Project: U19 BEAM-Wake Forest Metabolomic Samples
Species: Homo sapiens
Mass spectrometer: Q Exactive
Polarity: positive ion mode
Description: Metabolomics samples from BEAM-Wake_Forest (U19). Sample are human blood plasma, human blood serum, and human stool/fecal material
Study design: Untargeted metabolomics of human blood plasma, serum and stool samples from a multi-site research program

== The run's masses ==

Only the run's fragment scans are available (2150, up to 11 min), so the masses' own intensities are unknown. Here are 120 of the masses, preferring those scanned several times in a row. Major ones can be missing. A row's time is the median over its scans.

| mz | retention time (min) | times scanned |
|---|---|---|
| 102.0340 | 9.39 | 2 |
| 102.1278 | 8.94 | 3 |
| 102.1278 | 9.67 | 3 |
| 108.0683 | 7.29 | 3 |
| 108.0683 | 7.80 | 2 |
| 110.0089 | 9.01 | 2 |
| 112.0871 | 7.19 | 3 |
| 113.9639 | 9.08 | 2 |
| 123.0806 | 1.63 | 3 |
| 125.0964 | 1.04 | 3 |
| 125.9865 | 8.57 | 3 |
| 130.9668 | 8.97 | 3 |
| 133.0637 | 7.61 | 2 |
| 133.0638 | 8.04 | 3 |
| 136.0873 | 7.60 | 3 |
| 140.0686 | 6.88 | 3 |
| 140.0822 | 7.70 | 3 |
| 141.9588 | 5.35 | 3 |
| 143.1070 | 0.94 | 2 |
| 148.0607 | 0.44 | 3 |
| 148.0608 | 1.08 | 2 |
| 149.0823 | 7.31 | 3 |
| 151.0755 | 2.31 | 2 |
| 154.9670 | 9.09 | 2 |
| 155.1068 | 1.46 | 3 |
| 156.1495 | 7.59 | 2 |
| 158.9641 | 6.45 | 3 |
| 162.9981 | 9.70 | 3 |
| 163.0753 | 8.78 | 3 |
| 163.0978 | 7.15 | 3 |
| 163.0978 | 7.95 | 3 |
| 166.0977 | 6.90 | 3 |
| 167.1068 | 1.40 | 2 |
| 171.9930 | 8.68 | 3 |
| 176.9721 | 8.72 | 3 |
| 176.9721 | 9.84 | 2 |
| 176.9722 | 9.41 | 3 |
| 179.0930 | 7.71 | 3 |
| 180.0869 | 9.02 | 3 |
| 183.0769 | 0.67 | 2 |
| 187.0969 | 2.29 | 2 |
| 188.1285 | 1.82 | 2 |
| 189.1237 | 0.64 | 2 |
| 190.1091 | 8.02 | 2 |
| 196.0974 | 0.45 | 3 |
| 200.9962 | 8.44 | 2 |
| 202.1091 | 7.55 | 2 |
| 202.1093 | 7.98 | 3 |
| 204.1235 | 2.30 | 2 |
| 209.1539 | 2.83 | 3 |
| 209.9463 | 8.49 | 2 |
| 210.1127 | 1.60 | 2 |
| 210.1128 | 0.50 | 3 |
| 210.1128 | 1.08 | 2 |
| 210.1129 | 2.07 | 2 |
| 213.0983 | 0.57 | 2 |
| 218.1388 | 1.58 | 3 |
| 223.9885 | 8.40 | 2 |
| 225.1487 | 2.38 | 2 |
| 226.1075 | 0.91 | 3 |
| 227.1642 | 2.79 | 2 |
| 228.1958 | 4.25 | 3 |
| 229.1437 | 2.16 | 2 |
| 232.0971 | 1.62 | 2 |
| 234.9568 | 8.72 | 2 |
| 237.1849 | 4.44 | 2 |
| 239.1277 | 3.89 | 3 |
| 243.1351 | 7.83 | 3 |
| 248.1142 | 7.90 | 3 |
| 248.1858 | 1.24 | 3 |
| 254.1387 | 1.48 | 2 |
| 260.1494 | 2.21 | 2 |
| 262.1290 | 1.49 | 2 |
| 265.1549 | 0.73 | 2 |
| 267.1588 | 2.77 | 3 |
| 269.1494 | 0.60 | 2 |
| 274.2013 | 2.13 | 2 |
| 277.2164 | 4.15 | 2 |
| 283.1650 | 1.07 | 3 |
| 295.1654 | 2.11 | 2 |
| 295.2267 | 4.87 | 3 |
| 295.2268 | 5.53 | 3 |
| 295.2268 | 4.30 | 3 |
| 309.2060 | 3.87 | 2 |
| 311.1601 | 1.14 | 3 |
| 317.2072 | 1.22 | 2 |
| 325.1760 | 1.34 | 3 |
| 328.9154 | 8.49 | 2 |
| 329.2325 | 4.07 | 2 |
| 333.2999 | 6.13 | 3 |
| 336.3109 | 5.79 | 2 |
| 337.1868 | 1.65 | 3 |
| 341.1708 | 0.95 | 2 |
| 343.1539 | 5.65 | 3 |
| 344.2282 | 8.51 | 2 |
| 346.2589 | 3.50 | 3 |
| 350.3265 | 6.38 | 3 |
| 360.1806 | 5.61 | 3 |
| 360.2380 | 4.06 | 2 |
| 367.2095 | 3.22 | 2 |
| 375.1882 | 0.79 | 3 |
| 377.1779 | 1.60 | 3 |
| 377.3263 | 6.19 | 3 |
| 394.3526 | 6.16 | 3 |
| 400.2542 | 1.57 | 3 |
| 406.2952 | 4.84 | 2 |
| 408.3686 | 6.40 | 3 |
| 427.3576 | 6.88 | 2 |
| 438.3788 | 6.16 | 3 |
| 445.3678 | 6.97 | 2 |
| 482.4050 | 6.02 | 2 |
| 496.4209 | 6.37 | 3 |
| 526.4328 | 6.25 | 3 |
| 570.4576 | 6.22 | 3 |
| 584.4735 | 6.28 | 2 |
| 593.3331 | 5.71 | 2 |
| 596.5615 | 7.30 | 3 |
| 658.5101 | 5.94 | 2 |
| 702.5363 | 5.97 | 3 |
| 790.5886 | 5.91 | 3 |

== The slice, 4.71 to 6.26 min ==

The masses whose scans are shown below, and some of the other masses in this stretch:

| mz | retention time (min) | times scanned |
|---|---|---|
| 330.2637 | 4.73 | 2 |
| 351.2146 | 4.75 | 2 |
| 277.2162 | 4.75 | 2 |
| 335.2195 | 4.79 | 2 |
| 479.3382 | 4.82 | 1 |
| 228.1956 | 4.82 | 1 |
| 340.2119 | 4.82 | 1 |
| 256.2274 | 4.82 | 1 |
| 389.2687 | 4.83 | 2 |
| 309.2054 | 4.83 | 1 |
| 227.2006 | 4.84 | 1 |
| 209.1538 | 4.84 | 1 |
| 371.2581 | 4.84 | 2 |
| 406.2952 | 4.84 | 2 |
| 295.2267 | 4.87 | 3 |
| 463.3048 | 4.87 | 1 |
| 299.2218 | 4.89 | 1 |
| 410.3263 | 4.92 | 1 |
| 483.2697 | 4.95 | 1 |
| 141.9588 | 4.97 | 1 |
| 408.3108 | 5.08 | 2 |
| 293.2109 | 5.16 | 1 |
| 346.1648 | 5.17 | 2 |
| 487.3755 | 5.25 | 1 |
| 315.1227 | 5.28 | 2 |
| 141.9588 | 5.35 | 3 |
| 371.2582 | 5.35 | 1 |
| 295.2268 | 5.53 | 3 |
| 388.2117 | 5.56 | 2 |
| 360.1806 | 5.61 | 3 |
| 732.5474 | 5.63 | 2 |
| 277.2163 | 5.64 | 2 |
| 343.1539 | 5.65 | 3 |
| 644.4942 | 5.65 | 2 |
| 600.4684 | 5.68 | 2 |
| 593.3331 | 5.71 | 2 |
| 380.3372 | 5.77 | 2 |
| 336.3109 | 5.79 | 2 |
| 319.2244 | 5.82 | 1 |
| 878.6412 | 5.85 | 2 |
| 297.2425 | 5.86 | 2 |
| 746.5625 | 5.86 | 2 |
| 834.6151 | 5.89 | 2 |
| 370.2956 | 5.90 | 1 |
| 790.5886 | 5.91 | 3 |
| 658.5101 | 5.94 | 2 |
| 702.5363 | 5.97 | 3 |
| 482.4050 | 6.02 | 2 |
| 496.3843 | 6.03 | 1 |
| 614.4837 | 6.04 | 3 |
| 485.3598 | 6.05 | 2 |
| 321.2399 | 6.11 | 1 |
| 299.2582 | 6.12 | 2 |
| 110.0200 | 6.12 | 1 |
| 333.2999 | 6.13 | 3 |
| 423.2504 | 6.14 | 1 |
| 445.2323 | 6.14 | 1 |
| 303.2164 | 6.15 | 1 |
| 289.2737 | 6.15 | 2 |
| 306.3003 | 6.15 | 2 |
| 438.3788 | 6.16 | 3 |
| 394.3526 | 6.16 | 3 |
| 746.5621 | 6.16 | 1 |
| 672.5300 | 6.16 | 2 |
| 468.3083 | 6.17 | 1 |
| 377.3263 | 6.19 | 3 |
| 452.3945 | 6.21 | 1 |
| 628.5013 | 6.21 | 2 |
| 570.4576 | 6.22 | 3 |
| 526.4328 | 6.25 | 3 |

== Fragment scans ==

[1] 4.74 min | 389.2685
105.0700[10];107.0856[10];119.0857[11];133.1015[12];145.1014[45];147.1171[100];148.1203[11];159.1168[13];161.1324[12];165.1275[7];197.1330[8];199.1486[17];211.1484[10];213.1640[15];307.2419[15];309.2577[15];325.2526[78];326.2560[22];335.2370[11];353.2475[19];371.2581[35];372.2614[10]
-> Composition C24H37O4+; not identified further. Likely class: Steroids and steroid derivatives.
Peak formulas, by exact mass:
- 371.2581: C24H35O3+ (H2O lost)
- 353.2475: C24H33O2+ (2 H2O lost)
- 335.2370: C24H31O+ (3 H2O lost)
- 325.2526: C23H33O+ (CH2O2 + H2O lost)
- 309.2577: C23H33+ (CH4O4 lost)
- 307.2419: C23H31+
- 213.1640: C16H21+
- 211.1484: C16H19+
- 199.1486: C15H19+
- 197.1330: C15H17+
- 165.1275: C11H17O+
- 161.1324: C12H17+
- 159.1168: C12H15+
- 147.1171: C11H15+
- 145.1014: C11H13+
- 133.1015: C10H13+
- 119.0857: C9H11+
- 107.0856: C8H11+
- 105.0700: C8H9+

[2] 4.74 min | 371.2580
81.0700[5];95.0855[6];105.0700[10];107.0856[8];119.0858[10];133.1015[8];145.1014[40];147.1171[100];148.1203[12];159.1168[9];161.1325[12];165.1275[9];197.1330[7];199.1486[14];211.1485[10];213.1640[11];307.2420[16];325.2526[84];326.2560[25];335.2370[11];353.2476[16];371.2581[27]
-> Composition C24H35O3+; not identified further. Likely class: Steroids and steroid derivatives.
Peak formulas, by exact mass:
- 371.2581: precursor
- 353.2476: C24H33O2+ (H2O lost)
- 335.2370: C24H31O+ (2 H2O lost)
- 325.2526: C23H33O+ (CH2O2 lost)
- 307.2420: C23H31+ (CH2O2 + H2O lost)
- 213.1640: C16H21+
- 211.1485: C16H19+
- 199.1486: C15H19+
- 197.1330: C15H17+
- 165.1275: C11H17O+
- 161.1325: C12H17+
- 159.1168: C12H15+
- 147.1171: C11H15+
- 145.1014: C11H13+
- 133.1015: C10H13+
- 119.0858: C9H11+
- 107.0856: C8H11+
- 105.0700: C8H9+
- 95.0855: C7H11+
- 81.0700: C6H9+

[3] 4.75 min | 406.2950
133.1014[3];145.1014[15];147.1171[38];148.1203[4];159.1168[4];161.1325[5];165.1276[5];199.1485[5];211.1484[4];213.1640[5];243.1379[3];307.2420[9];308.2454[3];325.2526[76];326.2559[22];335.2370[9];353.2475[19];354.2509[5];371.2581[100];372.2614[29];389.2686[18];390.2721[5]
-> Ion C24H40NO4+, likely [M+NH4]+ of C24H36O4; structure open. Likely class: Steroids and steroid derivatives.
Peak formulas, by exact mass:
- 389.2686: C24H37O4+ (NH3 lost)
- 371.2581: C24H35O3+ (H2O + NH3 lost)
- 353.2475: C24H33O2+ (2 H2O + NH3 lost)
- 335.2370: C24H31O+
- 325.2526: C23H33O+
- 307.2420: C23H31+
- 213.1640: C16H21+
- 211.1484: C16H19+
- 199.1485: C15H19+
- 165.1276: C11H17O+
- 161.1325: C12H17+
- 159.1168: C12H15+
- 147.1171: C11H15+
- 145.1014: C11H13+
Chance of each structure for C24H36O4 [M+NH4]+:
- 3,12-Diketocholanic acid, CC(CCC(=O)O)C1CCC2C3CCC4CC(=O)CCC4(C)C3CC(=O)C12C (0.45)
- 3,7-Diketocholanic acid, CC(CCC(=O)O)C1CCC2C3C(=O)CC4CC(=O)CCC4(C)C3CCC12C (0.07)
- none of these (0.48)

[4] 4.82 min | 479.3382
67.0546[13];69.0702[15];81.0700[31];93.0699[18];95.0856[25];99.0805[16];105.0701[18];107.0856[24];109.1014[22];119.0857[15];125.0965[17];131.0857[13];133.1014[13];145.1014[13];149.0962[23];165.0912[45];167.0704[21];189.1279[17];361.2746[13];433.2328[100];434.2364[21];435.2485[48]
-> Ion formula probably C28H47O6+. A better scan would help confirm this.
Peak formulas, by exact mass:
- 361.2746: C23H37O3+
- 189.1279: C13H17O+
- 167.0704: C9H11O3+
- 165.0912: C10H13O2+
- 149.0962: C10H13O+
- 145.1014: C11H13+
- 133.1014: C10H13+
- 131.0857: C10H11+
- 125.0965: C8H13O+
- 119.0857: C9H11+
- 109.1014: C8H13+
- 107.0856: C8H11+
- 105.0701: C8H9+
- 99.0805: C6H11O+
- 95.0856: C7H11+
- 93.0699: C7H9+
- 81.0700: C6H9+
- 69.0702: C5H9+
- 67.0546: C5H7+

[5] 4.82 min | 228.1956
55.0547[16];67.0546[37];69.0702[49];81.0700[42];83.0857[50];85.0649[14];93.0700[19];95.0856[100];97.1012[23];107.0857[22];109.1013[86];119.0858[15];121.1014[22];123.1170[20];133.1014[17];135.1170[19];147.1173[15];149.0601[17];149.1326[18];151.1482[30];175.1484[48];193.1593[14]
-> Composition C13H26NO2+; not identified further.
Peak formulas, by exact mass:
- 193.1593: C13H21O+ (H2O + NH3 lost)
- 175.1484: C13H19+ (2 H2O + NH3 lost)
- 151.1482: C11H19+ (C2H7NO2 lost)
- 149.1326: C11H17+
- 147.1173: C11H15+
- 135.1170: C10H15+
- 133.1014: C10H13+
- 123.1170: C9H15+
- 121.1014: C9H13+
- 119.0858: C9H11+
- 109.1013: C8H13+
- 107.0857: C8H11+
- 97.1012: C7H13+
- 95.0856: C7H11+
- 93.0700: C7H9+
- 85.0649: C5H9O+
- 83.0857: C6H11+
- 81.0700: C6H9+
- 69.0702: C5H9+
- 67.0546: C5H7+
- 55.0547: C4H7+

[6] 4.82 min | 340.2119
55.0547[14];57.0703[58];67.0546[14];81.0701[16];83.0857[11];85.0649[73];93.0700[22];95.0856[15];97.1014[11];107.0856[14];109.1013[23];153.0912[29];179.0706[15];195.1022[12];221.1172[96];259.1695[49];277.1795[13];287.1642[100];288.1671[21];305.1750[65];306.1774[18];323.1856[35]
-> Ion C18H30NO5+, likely [M+NH4]+ of C18H26O5; structure open.
Peak formulas, by exact mass:
- 323.1856: C18H27O5+ (NH3 lost)
- 305.1750: C18H25O4+ (H2O + NH3 lost)
- 287.1642: C18H23O3+ (2 H2O + NH3 lost)
- 277.1795: C17H25O3+ (CH5NO2 lost)
- 259.1695: C17H23O2+
- 221.1172: C13H17O3+
- 195.1022: C11H15O3+
- 179.0706: C10H11O3+
- 153.0912: C9H13O2+
- 109.1013: C8H13+
- 107.0856: C8H11+
- 97.1014: C7H13+
- 95.0856: C7H11+
- 93.0700: C7H9+
- 85.0649: C5H9O+
- 83.0857: C6H11+
- 81.0701: C6H9+
- 67.0546: C5H7+
- 57.0703: C4H9+
- 55.0547: C4H7+

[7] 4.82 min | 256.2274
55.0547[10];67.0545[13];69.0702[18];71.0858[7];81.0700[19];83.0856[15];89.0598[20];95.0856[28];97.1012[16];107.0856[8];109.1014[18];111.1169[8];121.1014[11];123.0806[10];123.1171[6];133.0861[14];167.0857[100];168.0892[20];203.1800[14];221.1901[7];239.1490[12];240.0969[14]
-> Ion formula probably C15H30NO2+. A better scan would help confirm this.
Peak formulas, by exact mass:
- 221.1901: C15H25O+ (H2O + NH3 lost)
- 203.1800: C15H23+ (2 H2O + NH3 lost)
- 123.1171: C9H15+
- 123.0806: C8H11O+
- 121.1014: C9H13+
- 111.1169: C8H15+
- 109.1014: C8H13+
- 107.0856: C8H11+
- 97.1012: C7H13+
- 95.0856: C7H11+
- 83.0856: C6H11+
- 81.0700: C6H9+
- 71.0858: C5H11+
- 69.0702: C5H9+
- 67.0545: C5H7+
- 55.0547: C4H7+

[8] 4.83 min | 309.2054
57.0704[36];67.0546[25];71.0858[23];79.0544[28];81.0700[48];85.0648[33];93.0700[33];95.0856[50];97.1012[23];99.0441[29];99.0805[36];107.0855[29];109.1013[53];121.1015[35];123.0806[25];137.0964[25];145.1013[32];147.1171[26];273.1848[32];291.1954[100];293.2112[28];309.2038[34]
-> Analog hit: FA 18:2;O3 | [M+H-2H2O]+ | delta +15.9949 | +O. Ion formula C18H29O4+. The scaffold is a hypothesis.
Peak formulas, by exact mass:
- 309.2038: precursor
- 291.1954: C18H27O3+ (H2O lost)
- 273.1848: C18H25O2+ (2 H2O lost)
- 147.1171: C11H15+
- 145.1013: C11H13+
- 137.0964: C9H13O+
- 123.0806: C8H11O+
- 121.1015: C9H13+
- 109.1013: C8H13+
- 107.0855: C8H11+
- 99.0805: C6H11O+
- 97.1012: C7H13+
- 95.0856: C7H11+
- 93.0700: C7H9+
- 85.0648: C5H9O+
- 81.0700: C6H9+
- 79.0544: C6H7+
- 67.0546: C5H7+

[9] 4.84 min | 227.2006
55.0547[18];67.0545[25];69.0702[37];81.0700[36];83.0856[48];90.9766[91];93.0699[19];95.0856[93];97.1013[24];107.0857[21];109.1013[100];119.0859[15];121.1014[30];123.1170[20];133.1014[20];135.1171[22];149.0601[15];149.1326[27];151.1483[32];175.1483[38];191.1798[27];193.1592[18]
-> Ion C14H27O2+, likely [M+H]+ of C14H26O2; structure open.
Peak formulas, by exact mass:
- 193.1592: C13H21O+
- 191.1798: C14H23+ (2 H2O lost)
- 175.1483: C13H19+
- 151.1483: C11H19+ (C3H8O2 lost)
- 149.1326: C11H17+
- 123.1170: C9H15+
- 121.1014: C9H13+
- 119.0859: C9H11+
- 109.1013: C8H13+
- 107.0857: C8H11+
- 97.1013: C7H13+
- 95.0856: C7H11+
- 93.0699: C7H9+
- 83.0856: C6H11+
- 81.0700: C6H9+
- 69.0702: C5H9+
- 67.0545: C5H7+
- 55.0547: C4H7+

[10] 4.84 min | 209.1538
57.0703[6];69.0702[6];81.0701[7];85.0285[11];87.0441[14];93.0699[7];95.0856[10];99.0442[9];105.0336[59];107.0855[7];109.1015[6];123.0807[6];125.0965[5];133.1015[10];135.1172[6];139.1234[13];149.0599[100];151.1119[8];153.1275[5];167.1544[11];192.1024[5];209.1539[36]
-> Ion formula probably C13H21O2+.

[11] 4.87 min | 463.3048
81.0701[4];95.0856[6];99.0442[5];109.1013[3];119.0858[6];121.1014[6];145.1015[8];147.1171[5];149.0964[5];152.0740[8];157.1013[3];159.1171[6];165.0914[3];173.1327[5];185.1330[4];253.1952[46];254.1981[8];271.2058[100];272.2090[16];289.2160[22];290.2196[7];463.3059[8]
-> Ion C27H43O6+, likely [M+H]+ of C27H42O6; structure open.
Peak formulas, by exact mass:
- 463.3059: precursor
- 289.2160: C19H29O2+
- 271.2058: C19H27O+
- 253.1952: C19H25+
- 185.1330: C14H17+
- 173.1327: C13H17+
- 159.1171: C12H15+
- 149.0964: C10H13O+
- 147.1171: C11H15+
- 145.1015: C11H13+
- 121.1014: C9H13+
- 119.0858: C9H11+
- 99.0442: C5H7O2+
- 95.0856: C7H11+

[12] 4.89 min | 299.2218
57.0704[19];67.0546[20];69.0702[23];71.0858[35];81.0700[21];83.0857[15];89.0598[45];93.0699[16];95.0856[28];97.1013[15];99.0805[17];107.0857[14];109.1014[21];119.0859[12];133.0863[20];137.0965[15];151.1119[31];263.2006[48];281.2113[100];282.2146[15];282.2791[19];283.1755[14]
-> Ion C17H31O4+, likely [M+H]+ of C17H30O4; structure open.
Peak formulas, by exact mass:
- 281.2113: C17H29O3+ (H2O lost)
- 263.2006: C17H27O2+ (2 H2O lost)
- 151.1119: C10H15O+
- 137.0965: C9H13O+
- 119.0859: C9H11+
- 109.1014: C8H13+
- 107.0857: C8H11+
- 99.0805: C6H11O+
- 97.1013: C7H13+
- 95.0856: C7H11+
- 93.0699: C7H9+
- 83.0857: C6H11+
- 81.0700: C6H9+
- 71.0858: C5H11+
- 69.0702: C5H9+
- 67.0546: C5H7+
- 57.0704: C4H9+

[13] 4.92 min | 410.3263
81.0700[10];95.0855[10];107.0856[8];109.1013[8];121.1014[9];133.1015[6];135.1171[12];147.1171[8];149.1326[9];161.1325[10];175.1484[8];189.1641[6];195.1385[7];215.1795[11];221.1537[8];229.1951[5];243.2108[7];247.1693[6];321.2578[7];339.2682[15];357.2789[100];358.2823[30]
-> Level 2: Deoxycholic acid | C24H40O4 | [M+NH4]+ | CC(CCC(=O)O)C1CCC2C3CCC4CC(O)CCC4(C)C3CC(O)C12C The isomer ChenoDeoxyCholic acid (CC(CCC(=O)O)C1CCC2C3C(O)CC4CC(O)CCC4(C)C3CCC12C) fits about as well. Compound class: Lipids and lipid-like molecules > Steroids and steroid derivatives.
Peak formulas, by exact mass:
- 357.2789: C24H37O2+ (2 H2O + NH3 lost)
- 339.2682: C24H35O+
- 321.2578: C24H33+
- 221.1537: C14H21O2+
- 215.1795: C16H23+
- 195.1385: C12H19O2+
- 189.1641: C14H21+
- 175.1484: C13H19+
- 161.1325: C12H17+
- 149.1326: C11H17+
- 147.1171: C11H15+
- 135.1171: C10H15+
- 133.1015: C10H13+
- 121.1014: C9H13+
- 109.1013: C8H13+
- 107.0856: C8H11+
- 95.0855: C7H11+
- 81.0700: C6H9+

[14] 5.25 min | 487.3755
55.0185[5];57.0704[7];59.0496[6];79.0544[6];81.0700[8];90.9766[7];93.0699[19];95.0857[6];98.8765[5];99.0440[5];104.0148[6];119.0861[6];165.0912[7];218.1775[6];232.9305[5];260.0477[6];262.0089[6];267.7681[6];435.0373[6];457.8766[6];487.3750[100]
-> Formula candidates: C26H51N2O6+ 0.09. Fragments with one fitting formula: 119.0861 C9H11+, 99.0440 C5H7O2+, 95.0857 C7H11+, 93.0699 C7H9+, 81.0700 C6H9+, 79.0544 C6H7+, 59.0496 C3H7O+, 57.0704 C4H9+, 55.0185 C3H3O+.

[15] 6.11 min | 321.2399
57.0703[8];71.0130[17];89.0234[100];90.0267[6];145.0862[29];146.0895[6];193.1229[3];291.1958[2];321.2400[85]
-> Ion C18H34NaO3+, likely [M+Na]+ of C18H34O3; structure open. Likely class: Fatty Acyls. This ion alone may not settle the call.
Peak formulas, by exact mass:
- 321.2400: precursor
- 145.0862: C7H13O3+
- 89.0234: C3H5O3+
- 71.0130: C3H3O2+
- 57.0703: C4H9+

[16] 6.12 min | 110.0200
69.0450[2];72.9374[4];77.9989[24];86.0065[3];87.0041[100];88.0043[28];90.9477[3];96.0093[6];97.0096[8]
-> Reads as inorganic or metal-containing ion. A better scan would help confirm this.

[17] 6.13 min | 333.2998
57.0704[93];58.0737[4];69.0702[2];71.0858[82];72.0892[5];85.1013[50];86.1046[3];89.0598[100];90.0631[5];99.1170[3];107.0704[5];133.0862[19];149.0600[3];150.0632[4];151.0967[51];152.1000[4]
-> [M+H]+ of C19H40O4; a weak lead is 2-[2-(2-tridecoxyethoxy)ethoxy]ethanol, CCCCCCCCCCCCCOCCOCCOCCO or something close to it. Likely class: Organooxygen compounds.
Peak formulas, by exact mass:
- 151.0967: C6H15O4+
- 107.0704: C4H11O3+
- 85.1013: C6H13+
- 71.0858: C5H11+
- 57.0704: C4H9+

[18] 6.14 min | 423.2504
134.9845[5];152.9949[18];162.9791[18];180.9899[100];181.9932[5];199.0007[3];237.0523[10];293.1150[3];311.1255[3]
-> Tentatively dibutyl 2-dibutoxyphosphorylbutanedioate, CCCCOC(=O)CC(C(=O)OCCCC)P(=O)(OCCCC)OCCCC (C20H39O7P, [M+H]+). Likely class: Organic phosphonic acids and derivatives.
Peak formulas, by exact mass:
- 237.0523: C8H14O6P+
- 180.9899: C4H6O6P+
- 162.9791: C4H4O5P+
- 152.9949: C3H6O5P+
- 134.9845: C3H4O4P+
Chance of each structure for C20H39O7P [M+H]+:
- dibutyl 2-dibutoxyphosphorylbutanedioate, CCCCOC(=O)CC(C(=O)OCCCC)P(=O)(OCCCC)OCCCC (0.64)
- none of these (0.36)

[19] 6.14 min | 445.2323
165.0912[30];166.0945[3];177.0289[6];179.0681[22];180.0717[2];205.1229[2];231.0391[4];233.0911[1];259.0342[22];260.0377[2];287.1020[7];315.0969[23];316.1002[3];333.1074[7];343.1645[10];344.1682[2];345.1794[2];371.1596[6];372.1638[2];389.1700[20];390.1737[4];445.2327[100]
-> Comes out with scan 18, and the two masses fit one molecule, C20H39O7P, as [M+H]+ there and [M+Na]+ here. [M+Na]+ of C20H39O7P; a weak lead is dibutyl 2-dibutoxyphosphorylbutanedioate, CCCCOC(=O)CC(C(=O)OCCCC)P(=O)(OCCCC)OCCCC or something close to it.
Peak formulas, by exact mass:
- 445.2327: precursor
- 389.1700: C16H31NaO7P+ (C4H8 lost)
- 371.1596: C16H29NaO6P+ (C4H10O lost)
- 343.1645: C15H29NaO5P+
- 333.1074: C12H23NaO7P+
- 315.0969: C12H21NaO6P+
- 287.1020: C11H21NaO5P+
- 259.0342: C8H13NaO6P+
- 233.0911: C8H19NaO4P+
- 231.0391: C7H13NaO5P+
- 205.1229: C13H17O2+
- 179.0681: C8H12NaO3+
- 177.0289: C4H11NaO4P+
- 165.0912: C10H13O2+
Chance of each structure for C20H39O7P [M+Na]+:
- dibutyl 2-dibutoxyphosphorylbutanedioate, CCCCOC(=O)CC(C(=O)OCCCC)P(=O)(OCCCC)OCCCC (0.35)
- CC(C)COC(=O)CC(C(=O)OCC(C)C)P(=O)(OCC(C)C)OCC(C)C (in silico) (0.04)
- none of these (0.61)

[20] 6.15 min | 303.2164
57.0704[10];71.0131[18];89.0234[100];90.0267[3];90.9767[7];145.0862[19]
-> Tentatively dibutyl 2-butoxybutanedioate, CCCCOC(=O)CC(OCCCC)C(=O)OCCCC (C16H30O5, [M+H]+).
Peak formulas, by exact mass:
- 145.0862: C7H13O3+
- 89.0234: C3H5O3+
- 71.0131: C3H3O2+
- 57.0704: C4H9+
Chance of each structure for C16H30O5 [M+H]+:
- dibutyl 2-butoxybutanedioate, CCCCOC(=O)CC(OCCCC)C(=O)OCCCC (0.60)
- bis(2-methylpropyl) 2-(2-methylpropoxy)butanedioate, CC(C)COC(=O)CC(OCC(C)C)C(=O)OCC(C)C (0.09)
- none of these (0.31)

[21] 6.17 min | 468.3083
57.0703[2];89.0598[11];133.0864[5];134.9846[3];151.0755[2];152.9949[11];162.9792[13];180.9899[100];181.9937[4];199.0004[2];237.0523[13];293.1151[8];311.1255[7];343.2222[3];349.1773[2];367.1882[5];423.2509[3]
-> Ion C22H47NO7P+, likely [M+NH4]+ of C22H43O7P; structure open.
Peak formulas, by exact mass:
- 367.1882: C16H32O7P+
- 311.1255: C12H24O7P+
- 237.0523: C8H14O6P+
- 180.9899: C4H6O6P+
- 162.9792: C4H4O5P+
- 152.9949: C3H6O5P+
- 133.0864: C6H13O3+
- 89.0598: C4H9O2+

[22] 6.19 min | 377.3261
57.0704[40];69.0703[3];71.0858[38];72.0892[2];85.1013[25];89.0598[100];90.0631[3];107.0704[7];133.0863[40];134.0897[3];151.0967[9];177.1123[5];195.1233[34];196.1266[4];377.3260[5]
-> [M+H]+ of C21H44O5; a weak lead is 2-[2-[2-(2-tridecoxyethoxy)ethoxy]ethoxy]ethanol, CCCCCCCCCCCCCOCCOCCOCCOCCO or something close to it. Likely class: Organooxygen compounds.
Peak formulas, by exact mass:
- 377.3260: precursor
- 195.1233: C8H19O5+
- 151.0967: C6H15O4+
- 107.0704: C4H11O3+
- 85.1013: C6H13+
- 71.0858: C5H11+
- 57.0704: C4H9+

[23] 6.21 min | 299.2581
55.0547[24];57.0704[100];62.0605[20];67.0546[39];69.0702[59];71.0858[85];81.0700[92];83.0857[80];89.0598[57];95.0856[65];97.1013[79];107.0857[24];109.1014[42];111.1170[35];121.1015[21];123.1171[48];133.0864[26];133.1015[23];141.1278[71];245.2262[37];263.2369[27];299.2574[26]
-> Ion C18H35O3+, likely [M+H]+ of C18H34O3; structure open. Likely class: Fatty Acyls.
Peak formulas, by exact mass:
- 299.2574: precursor
- 263.2369: C18H31O+ (2 H2O lost)
- 245.2262: C18H29+ (3 H2O lost)
- 141.1278: C9H17O+
- 133.1015: C10H13+
- 123.1171: C9H15+
- 121.1015: C9H13+
- 111.1170: C8H15+
- 109.1014: C8H13+
- 107.0857: C8H11+
- 97.1013: C7H13+
- 95.0856: C7H11+
- 83.0857: C6H11+
- 81.0700: C6H9+
- 71.0858: C5H11+
- 69.0702: C5H9+
- 67.0546: C5H7+
- 57.0704: C4H9+
- 55.0547: C4H7+

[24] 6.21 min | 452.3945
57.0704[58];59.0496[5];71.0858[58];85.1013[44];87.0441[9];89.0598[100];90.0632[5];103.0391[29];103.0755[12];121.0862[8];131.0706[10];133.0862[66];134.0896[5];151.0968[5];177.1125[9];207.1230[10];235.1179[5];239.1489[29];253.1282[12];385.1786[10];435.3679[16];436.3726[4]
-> [M+NH4]+ of C24H50O6; a weak lead is CCCCCCCCCCCCCCOCCOCCOCCOCCOCCO or something close to it. Likely class: Organooxygen compounds.
Peak formulas, by exact mass:
- 435.3679: C24H51O6+ (NH3 lost)
- 239.1489: C10H23O6+
- 207.1230: C9H19O5+
- 151.0968: C6H15O4+
- 131.0706: C6H11O3+
- 121.0862: C5H13O3+
- 103.0755: C5H11O2+
- 103.0391: C4H7O3+
- 87.0441: C4H7O2+
- 85.1013: C6H13+
- 71.0858: C5H11+
- 59.0496: C3H7O+
- 57.0704: C4H9+

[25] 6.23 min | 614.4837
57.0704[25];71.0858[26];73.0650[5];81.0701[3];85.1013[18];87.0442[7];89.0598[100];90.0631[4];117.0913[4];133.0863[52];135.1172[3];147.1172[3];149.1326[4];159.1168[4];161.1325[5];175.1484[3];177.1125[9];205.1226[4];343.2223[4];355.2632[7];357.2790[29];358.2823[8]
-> [M+NH4]+ of C31H64O10; a weak lead is CCCCCCCCCCCCCOCCOCCOCCOCCOCCOCCOCCOCCOCCO or something close to it. Likely class: Organooxygen compounds.
Peak formulas, by exact mass:
- 205.1226: C13H17O2+
- 177.1125: C8H17O4+
- 161.1325: C12H17+
- 149.1326: C11H17+
- 133.0863: C6H13O3+
- 89.0598: C4H9O2+
- 87.0442: C4H7O2+
- 85.1013: C6H13+
- 73.0650: C4H9O+
- 71.0858: C5H11+
- 57.0704: C4H9+
Chance of each structure for C31H64O10 [M+NH4]+:
- CCCCCCCCCCCCCOCCOCCOCCOCCOCCOCCOCCOCCOCCO (0.38)
- none of these (0.62)

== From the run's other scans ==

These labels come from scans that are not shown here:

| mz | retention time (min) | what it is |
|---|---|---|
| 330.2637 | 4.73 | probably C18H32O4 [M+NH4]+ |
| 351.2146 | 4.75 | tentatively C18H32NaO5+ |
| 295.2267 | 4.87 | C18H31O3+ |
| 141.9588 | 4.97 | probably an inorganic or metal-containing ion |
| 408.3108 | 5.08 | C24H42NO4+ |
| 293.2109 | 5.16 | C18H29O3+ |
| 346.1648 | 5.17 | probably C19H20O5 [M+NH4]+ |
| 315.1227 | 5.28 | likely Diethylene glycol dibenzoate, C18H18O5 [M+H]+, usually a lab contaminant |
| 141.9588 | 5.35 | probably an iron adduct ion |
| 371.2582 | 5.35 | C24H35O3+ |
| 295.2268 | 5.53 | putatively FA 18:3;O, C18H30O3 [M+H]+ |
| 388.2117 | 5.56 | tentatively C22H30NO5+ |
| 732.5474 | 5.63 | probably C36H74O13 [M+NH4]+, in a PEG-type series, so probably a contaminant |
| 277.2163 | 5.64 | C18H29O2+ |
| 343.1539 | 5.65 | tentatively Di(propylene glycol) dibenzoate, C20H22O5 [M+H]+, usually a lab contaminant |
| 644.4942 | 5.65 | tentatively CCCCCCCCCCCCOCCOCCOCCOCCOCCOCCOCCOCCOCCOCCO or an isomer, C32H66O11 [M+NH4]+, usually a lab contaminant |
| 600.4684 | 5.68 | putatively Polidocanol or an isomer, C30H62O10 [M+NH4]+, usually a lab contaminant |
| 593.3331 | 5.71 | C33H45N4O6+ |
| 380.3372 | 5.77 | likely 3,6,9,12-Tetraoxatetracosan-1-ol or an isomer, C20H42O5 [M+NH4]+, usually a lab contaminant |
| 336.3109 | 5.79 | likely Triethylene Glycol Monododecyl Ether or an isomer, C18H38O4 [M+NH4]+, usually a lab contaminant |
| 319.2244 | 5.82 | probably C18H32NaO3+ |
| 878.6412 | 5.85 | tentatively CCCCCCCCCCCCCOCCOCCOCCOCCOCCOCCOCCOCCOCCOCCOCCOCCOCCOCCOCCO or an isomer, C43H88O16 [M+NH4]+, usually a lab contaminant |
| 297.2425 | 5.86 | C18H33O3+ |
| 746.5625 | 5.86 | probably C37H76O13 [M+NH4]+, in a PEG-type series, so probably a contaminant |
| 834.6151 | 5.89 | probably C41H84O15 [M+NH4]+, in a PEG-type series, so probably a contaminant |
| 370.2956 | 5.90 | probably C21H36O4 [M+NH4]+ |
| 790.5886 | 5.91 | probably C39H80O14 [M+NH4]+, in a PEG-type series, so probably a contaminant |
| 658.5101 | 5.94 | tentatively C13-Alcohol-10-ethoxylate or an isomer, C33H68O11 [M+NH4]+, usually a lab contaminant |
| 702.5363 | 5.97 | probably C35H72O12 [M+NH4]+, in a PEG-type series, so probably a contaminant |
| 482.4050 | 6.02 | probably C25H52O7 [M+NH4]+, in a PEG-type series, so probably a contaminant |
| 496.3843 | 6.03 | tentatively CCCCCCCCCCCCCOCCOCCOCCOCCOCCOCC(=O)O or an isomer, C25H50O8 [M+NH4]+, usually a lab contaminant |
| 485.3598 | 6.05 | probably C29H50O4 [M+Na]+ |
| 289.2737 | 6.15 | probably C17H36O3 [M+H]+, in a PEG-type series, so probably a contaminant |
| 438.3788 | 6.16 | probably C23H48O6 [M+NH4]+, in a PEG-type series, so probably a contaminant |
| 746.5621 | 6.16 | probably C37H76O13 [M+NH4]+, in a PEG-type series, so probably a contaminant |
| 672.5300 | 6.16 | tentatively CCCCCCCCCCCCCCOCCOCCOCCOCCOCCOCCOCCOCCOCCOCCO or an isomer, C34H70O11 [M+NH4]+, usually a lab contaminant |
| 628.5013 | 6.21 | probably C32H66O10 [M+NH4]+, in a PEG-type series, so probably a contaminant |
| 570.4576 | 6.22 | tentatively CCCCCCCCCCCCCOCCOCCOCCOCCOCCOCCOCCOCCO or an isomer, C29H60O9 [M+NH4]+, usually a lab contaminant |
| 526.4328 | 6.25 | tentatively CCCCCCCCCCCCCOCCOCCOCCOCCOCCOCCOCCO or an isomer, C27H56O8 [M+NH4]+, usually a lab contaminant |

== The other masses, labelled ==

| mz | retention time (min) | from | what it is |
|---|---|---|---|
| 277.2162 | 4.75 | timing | probably [M+H-2H2O]+ of the molecule that gives 330.2637 (C18H32O4) |
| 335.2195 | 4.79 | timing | probably [M+Na]+ of the molecule that gives 330.2637 (C18H32O4) |
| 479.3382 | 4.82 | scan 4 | tentatively C28H47O6+ |
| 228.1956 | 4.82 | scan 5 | C13H26NO2+ |
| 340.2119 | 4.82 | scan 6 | probably C18H26O5 [M+NH4]+ |
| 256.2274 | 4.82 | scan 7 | tentatively C15H30NO2+ |
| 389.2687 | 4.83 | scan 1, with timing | probably [M+H]+ of the molecule that gives 406.2952 (C24H36O4) |
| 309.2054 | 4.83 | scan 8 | C18H29O4+ |
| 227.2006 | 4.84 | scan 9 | probably C14H26O2 [M+H]+ |
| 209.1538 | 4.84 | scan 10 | tentatively C13H21O2+ |
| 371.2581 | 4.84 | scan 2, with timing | probably [M+H-H2O]+ of the molecule that gives 406.2952 (C24H36O4) |
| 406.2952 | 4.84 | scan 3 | probably C24H36O4 [M+NH4]+ |
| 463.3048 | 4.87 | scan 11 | probably C27H42O6 [M+H]+ |
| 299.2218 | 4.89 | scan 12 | probably C17H30O4 [M+H]+ |
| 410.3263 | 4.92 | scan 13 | putatively Deoxycholic acid or an isomer, C24H40O4 [M+NH4]+ |
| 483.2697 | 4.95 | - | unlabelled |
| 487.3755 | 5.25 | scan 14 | unlabelled |
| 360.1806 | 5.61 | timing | probably [M+NH4]+ of the molecule that gives 343.1539 (tentatively Di(propylene glycol) dibenzoate), usually a lab contaminant |
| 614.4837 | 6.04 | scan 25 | tentatively CCCCCCCCCCCCCOCCOCCOCCOCCOCCOCCOCCOCCOCCO or an isomer, C31H64O10 [M+NH4]+, usually a lab contaminant |
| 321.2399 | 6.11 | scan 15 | probably C18H34O3 [M+Na]+ |
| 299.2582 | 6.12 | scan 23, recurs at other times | probably C18H34O3 [M+H]+ (perhaps background, or a peak's tail) |
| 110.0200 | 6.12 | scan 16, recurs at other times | probably an inorganic or metal-containing ion (perhaps background, or a peak's tail) |
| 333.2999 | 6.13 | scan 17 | tentatively 2-[2-(2-tridecoxyethoxy)ethoxy]ethanol or an isomer, C19H40O4 [M+H]+, usually a lab contaminant |
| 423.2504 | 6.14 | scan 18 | tentatively dibutyl 2-dibutoxyphosphorylbutanedioate, C20H39O7P [M+H]+, usually a lab contaminant |
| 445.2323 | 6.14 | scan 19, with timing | probably [M+Na]+ of the molecule that gives 423.2504 (tentatively dibutyl 2-dibutoxyphosphorylbutanedioate), usually a lab contaminant |
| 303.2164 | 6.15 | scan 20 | tentatively dibutyl 2-butoxybutanedioate, C16H30O5 [M+H]+, usually a lab contaminant |
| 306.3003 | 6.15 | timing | probably [M+NH4]+ of the molecule that gives 289.2737 (C17H36O3), in a PEG-type series, so probably a contaminant |
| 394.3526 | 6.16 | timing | probably [M+NH4]+ of the molecule that gives 377.3263 (C21H44O5), usually a lab contaminant |
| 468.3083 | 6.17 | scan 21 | probably C22H43O7P [M+NH4]+ |
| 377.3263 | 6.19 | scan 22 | tentatively 2-[2-[2-(2-tridecoxyethoxy)ethoxy]ethoxy]ethanol or an isomer, C21H44O5 [M+H]+, usually a lab contaminant |
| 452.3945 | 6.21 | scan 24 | tentatively CCCCCCCCCCCCCCOCCOCCOCCOCCOCCO or an isomer, C24H50O6 [M+NH4]+, usually a lab contaminant |

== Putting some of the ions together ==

- At 4.73 min, 3 masses probably come from one molecule, C18H32O4: 330.2637 [M+NH4]+, 335.2195 [M+Na]+ and 277.2162 [M+H-2H2O]+.
- At 4.84 min, 3 masses probably come from one molecule, C24H36O4: 406.2952 [M+NH4]+, 389.2687 [M+H]+ and 371.2581 [M+H-H2O]+.
- At 5.65 min, 2 masses probably come from one molecule, tentatively Di(propylene glycol) dibenzoate (C20H22O5), usually a lab contaminant: 343.1539 [M+H]+ and 360.1806 [M+NH4]+.
- At 6.14 min, 2 masses probably come from one molecule, tentatively dibutyl 2-dibutoxyphosphorylbutanedioate (C20H39O7P), usually a lab contaminant: 423.2504 [M+H]+ and 445.2323 [M+Na]+.
- At 6.15 min, 2 masses probably come from one molecule, C17H36O3, in a PEG-type series, so probably a contaminant: 289.2737 [M+H]+ and 306.3003 [M+NH4]+.
- At 6.19 min, 2 masses probably come from one molecule, tentatively 2-[2-[2-(2-tridecoxyethoxy)ethoxy]ethoxy]ethanol or an isomer (C21H44O5), usually a lab contaminant: 377.3263 [M+H]+ and 394.3526 [M+NH4]+.